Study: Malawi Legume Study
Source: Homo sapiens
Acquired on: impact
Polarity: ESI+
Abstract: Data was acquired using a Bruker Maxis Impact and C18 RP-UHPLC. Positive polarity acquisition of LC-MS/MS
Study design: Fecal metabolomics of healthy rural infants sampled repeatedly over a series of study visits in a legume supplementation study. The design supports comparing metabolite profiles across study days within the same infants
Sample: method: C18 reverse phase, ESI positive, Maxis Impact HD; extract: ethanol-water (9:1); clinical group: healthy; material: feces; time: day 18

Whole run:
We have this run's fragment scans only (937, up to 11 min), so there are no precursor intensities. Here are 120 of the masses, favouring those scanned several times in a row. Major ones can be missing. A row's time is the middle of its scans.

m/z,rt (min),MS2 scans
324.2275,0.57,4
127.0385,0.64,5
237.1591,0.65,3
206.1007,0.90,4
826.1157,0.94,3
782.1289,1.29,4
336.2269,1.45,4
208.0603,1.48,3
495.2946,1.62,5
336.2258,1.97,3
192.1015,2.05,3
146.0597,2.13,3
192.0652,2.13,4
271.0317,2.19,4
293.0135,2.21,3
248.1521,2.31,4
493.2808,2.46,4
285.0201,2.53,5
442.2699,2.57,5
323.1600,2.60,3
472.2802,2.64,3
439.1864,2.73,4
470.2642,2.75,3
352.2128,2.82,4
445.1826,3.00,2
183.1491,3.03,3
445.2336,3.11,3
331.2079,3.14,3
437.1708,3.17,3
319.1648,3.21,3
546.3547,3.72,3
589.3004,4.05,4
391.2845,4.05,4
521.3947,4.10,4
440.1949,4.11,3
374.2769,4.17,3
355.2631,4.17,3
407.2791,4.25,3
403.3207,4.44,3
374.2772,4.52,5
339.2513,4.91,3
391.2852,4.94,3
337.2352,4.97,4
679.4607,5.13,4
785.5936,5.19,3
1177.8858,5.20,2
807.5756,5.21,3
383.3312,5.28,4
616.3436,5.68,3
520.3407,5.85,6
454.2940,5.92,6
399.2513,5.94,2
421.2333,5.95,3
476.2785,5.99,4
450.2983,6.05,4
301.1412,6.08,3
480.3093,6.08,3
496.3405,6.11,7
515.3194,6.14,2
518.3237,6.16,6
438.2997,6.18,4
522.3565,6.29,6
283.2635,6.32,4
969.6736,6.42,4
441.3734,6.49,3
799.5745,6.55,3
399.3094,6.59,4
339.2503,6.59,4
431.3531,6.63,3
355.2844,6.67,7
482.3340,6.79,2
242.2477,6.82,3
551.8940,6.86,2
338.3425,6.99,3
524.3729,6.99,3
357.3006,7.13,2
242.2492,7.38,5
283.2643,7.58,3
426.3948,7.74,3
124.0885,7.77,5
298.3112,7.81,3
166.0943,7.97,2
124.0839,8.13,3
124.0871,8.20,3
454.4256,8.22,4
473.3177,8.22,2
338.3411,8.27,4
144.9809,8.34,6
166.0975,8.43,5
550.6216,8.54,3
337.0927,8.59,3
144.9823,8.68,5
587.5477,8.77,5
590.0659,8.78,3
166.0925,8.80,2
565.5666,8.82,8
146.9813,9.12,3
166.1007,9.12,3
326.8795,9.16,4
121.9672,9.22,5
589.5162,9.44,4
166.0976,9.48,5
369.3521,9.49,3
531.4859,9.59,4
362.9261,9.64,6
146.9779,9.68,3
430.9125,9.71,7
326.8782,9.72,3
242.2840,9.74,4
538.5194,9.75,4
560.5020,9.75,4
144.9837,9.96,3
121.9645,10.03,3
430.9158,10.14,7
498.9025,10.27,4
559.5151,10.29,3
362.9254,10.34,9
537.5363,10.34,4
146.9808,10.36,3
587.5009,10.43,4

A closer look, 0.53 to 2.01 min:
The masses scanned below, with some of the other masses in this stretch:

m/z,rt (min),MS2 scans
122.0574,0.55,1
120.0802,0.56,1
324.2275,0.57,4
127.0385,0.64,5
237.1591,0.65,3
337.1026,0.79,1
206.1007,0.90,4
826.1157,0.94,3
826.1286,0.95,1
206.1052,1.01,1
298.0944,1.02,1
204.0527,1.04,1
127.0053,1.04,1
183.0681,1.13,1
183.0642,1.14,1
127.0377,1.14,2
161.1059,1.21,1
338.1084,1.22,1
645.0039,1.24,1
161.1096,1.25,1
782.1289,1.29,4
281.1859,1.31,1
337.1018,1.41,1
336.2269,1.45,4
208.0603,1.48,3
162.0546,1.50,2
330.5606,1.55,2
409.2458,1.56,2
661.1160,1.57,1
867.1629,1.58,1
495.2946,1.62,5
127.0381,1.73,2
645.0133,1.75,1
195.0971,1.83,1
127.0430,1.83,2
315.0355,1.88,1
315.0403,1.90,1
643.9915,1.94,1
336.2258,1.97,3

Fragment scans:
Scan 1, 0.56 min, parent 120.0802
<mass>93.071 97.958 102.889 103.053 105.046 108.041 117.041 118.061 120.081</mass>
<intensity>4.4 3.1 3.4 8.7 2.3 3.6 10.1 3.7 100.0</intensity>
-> The ion is C8H10N+.

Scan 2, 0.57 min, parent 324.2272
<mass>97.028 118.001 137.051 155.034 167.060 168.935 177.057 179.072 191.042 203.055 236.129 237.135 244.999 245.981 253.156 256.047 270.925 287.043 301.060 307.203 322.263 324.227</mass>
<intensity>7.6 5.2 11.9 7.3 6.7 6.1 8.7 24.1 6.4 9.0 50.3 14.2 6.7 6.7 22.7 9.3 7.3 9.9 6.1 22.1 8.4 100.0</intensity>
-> Best ion formula, uncertain: C17H30N3O3+. This scan alone may not settle the call.

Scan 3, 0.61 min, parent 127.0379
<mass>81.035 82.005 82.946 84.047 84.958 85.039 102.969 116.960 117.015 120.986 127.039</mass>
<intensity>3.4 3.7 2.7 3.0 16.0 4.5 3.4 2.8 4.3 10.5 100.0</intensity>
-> Likely inorganic or metal-containing ion. Confidence 0.80.

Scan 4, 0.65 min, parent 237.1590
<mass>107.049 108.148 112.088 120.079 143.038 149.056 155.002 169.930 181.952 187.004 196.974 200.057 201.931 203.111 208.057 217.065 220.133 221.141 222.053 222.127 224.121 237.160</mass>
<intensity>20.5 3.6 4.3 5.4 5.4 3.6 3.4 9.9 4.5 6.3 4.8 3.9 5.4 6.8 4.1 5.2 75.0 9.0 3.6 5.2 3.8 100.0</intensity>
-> [M+H]+ of C13H20N2O2; best candidate, uncertain: N-(4-aminobutyl)-3-(2-hydroxyphenyl)propanamide, NCCCCNC(=O)CCc1ccccc1O. This scan alone may not settle the call. Confidence 0.55.
Peaks:
- 107.049 = C7H7O+
- 220.133 = C13H18NO2+ (loss of NH3)
- 237.160 = C13H21N2O2+ (precursor)
Structure candidates for C13H20N2O2 [M+H]+, most likely first:
- N-(4-aminobutyl)-3-(2-hydroxyphenyl)propanamide, NCCCCNC(=O)CCc1ccccc1O 0.55
- N-(4-aminobutyl)-3-(4-hydroxyphenyl)propanimidic acid, NCCCCNC(=O)CCc1ccc(O)cc1 0.04
- something else 0.41

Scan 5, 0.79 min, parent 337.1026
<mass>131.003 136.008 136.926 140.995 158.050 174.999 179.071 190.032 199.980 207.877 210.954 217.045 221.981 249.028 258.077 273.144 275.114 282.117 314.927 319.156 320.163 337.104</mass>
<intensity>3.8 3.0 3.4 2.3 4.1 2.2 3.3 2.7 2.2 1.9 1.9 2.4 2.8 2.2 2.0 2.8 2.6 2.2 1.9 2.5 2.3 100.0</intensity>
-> Best ion formula, uncertain: C18H18NaO5+. Another ion of the same compound would help confirm this.

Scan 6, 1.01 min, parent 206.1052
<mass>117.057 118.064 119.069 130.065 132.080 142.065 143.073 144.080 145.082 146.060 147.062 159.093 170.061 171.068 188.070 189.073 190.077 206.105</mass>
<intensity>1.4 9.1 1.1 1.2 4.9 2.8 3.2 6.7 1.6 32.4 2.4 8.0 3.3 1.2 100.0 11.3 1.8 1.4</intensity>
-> Fragments with one fitting formula: 144.080 C10H10N+. Formula: undetermined. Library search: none.

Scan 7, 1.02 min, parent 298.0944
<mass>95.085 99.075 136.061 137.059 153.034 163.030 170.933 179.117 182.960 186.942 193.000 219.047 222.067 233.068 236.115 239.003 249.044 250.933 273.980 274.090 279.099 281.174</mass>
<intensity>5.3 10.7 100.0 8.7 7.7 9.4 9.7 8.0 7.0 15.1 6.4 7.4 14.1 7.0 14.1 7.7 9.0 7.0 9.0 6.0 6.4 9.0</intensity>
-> C11H16N5O3S+; most likely C11H15N5O3S as [M+H]+. No structure assigned. This scan alone may not settle the call. Confidence 0.70.
Peaks:
- 95.085 = C7H11+
- 136.061 = C5H6N5+
- 137.059 = C8H9O2+
- 222.067 = C5H12N5O3S+ (loss of C6H4)
- 233.068 = C10H9N4O3+
- 236.115 = C10H14N5O2+ (loss of CH2OS)
- 249.044 = C10H9N4O2S+
Structure candidates for C11H15N5O3S [M+H]+, most likely first:
- 5'-methylthioadenosine, CSCC1OC(n2cnc3c(N)ncnc32)C(O)C1O 0.07
- CSC1C(O)C(CO)OC1n1cnc2c(N)ncnc21 0.06
- 2-(6-aminopurin-9-yl)-5-(1-sulfanylethyl)oxolane-3,4-diol, CC(S)C1OC(n2cnc3c(N)ncnc32)C(O)C1O 0.03
- something else 0.84

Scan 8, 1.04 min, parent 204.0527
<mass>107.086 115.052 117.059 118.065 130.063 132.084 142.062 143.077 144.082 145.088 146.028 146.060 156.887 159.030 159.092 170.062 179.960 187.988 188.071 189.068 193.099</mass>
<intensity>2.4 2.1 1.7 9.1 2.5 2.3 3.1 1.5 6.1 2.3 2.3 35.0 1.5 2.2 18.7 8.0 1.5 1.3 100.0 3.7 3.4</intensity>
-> Reads as calcium adduct ion (CaC6H14NO4+). Confidence 0.66.

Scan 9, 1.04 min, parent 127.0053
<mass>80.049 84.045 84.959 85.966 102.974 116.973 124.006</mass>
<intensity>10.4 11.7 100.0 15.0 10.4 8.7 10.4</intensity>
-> Precursor loses C3H6 to 84.959. Formula: undetermined. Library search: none.

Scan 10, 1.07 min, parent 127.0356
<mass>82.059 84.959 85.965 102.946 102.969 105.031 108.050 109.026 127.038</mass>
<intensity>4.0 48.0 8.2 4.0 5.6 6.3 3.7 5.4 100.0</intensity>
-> Likely inorganic or metal-containing ion. Confidence 0.80.

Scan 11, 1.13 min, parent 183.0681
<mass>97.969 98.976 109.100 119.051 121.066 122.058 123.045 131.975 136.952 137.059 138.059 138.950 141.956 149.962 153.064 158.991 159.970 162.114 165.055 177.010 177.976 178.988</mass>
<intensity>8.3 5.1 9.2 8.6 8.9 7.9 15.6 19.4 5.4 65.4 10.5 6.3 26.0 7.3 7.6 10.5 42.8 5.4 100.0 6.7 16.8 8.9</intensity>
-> Fragments with one fitting formula: 121.066 C8H9O+. Formula: undetermined. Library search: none.

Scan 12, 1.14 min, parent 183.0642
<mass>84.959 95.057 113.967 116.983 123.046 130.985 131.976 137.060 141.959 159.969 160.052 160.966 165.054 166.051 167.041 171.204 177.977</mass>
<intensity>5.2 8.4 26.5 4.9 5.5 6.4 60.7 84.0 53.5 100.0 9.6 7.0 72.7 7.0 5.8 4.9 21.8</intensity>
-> The ion is C9H11O4+. This scan alone may not settle the call. Some main peaks are unassigned, so the spectrum may be mixed.

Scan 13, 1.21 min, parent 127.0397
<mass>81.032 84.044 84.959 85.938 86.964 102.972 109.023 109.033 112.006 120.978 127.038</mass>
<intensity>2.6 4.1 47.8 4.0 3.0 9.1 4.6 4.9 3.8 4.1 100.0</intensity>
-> Best ion formula, uncertain: C6H7O3+.

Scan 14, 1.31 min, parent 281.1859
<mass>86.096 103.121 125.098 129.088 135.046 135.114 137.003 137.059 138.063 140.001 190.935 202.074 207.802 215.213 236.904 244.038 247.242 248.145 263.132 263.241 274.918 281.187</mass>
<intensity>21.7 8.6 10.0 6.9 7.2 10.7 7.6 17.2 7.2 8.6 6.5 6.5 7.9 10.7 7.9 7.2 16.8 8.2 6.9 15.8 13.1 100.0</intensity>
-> Best ion formula, uncertain: C15H25N2O3+. This scan alone may not settle the call.

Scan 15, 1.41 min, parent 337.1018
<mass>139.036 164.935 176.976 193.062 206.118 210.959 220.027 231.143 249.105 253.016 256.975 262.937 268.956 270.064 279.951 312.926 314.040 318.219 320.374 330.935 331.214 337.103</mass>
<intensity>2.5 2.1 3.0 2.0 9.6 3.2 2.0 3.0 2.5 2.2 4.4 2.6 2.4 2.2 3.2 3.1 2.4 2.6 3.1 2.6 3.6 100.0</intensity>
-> Best ion formula, uncertain: C19H17N2O2S+. This scan alone may not settle the call.

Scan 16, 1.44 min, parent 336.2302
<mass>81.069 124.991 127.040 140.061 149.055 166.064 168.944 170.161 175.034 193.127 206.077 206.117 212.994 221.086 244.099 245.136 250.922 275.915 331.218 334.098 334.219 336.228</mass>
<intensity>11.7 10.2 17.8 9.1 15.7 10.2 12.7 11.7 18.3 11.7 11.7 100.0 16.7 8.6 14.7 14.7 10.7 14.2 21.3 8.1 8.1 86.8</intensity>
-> The ion is C18H30N3O3+. This scan alone may not settle the call.

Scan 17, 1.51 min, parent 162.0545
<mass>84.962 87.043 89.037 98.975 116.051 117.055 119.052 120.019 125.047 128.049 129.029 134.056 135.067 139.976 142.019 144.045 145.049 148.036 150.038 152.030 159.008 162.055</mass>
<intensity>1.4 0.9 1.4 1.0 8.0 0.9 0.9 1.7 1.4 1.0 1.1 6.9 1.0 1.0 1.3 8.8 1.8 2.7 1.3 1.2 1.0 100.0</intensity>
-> C9H8NO2+; most likely C9H7NO2 as [M+H]+. No structure assigned.

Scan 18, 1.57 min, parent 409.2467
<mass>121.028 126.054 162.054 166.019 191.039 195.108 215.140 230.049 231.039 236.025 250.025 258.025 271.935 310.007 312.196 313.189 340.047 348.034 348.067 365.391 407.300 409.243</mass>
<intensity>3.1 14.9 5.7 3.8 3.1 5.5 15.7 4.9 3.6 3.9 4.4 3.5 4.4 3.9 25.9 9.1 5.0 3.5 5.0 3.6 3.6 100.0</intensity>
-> Best ion formula, uncertain: C20H33N4O5+. This scan alone may not settle the call.

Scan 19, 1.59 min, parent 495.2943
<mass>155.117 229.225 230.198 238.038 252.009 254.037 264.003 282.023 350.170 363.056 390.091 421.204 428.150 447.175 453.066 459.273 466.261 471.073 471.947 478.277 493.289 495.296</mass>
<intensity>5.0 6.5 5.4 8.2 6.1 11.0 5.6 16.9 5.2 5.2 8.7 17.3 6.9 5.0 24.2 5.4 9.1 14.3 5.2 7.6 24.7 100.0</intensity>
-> Precursor loses 2 H2O to 459.273. Formula: undetermined. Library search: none.

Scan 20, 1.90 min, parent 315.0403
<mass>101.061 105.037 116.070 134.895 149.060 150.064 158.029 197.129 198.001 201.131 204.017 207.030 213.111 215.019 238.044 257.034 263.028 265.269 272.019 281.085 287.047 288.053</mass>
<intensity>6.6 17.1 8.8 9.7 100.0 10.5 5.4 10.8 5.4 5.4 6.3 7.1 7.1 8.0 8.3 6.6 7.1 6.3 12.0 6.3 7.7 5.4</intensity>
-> Tentative formulas, best first: C10H11N4O6S+, score 0.20. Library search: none.

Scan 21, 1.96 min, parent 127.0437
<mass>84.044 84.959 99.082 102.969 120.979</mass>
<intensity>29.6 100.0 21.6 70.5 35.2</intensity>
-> Likely inorganic or metal-containing ion. Confidence 0.80.

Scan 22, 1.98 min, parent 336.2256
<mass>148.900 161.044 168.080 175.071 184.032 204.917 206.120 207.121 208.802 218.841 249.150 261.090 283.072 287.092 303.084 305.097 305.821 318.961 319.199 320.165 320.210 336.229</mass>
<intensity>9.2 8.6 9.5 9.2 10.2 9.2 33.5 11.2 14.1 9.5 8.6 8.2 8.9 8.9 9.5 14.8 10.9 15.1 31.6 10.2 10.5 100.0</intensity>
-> Best ion formula, uncertain: C18H30N3O3+. This scan alone may not settle the call.

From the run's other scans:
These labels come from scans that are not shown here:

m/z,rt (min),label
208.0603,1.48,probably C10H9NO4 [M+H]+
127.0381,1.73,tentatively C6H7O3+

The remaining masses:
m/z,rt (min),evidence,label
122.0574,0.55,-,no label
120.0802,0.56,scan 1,probably C8H10N+
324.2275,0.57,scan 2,tentatively C17H30N3O3+
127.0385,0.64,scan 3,probably an inorganic or metal-containing ion
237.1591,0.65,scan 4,"tentatively N-(4-aminobutyl)-3-(2-hydroxyphenyl)propanamide, C13H20N2O2 [M+H]+"
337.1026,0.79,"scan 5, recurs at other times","tentatively C18H18NaO5+ (perhaps background, or a peak's tail)"
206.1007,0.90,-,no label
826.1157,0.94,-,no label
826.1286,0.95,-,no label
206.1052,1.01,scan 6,no label
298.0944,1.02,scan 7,probably C11H15N5O3S [M+H]+
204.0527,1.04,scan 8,probably a calcium adduct ion
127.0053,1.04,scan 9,no label
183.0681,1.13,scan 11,no label
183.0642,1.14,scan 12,probably C9H11O4+ (the spectrum may be mixed)
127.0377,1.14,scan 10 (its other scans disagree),probably an inorganic or metal-containing ion
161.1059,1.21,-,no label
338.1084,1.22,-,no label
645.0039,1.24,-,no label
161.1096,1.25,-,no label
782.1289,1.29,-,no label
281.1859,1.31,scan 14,tentatively C15H25N2O3+
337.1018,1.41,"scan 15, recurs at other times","tentatively C19H17N2O2S+ (perhaps background, or a peak's tail)"
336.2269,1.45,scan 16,probably C18H30N3O3+
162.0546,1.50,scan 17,probably C9H7NO2 [M+H]+
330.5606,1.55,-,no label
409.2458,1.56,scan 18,tentatively C20H33N4O5+
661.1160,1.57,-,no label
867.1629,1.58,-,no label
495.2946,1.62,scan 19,no label
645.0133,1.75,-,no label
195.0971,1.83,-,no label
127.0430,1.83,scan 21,probably an inorganic or metal-containing ion
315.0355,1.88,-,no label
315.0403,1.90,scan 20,no label
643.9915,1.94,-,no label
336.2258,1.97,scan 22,tentatively C18H30N3O3+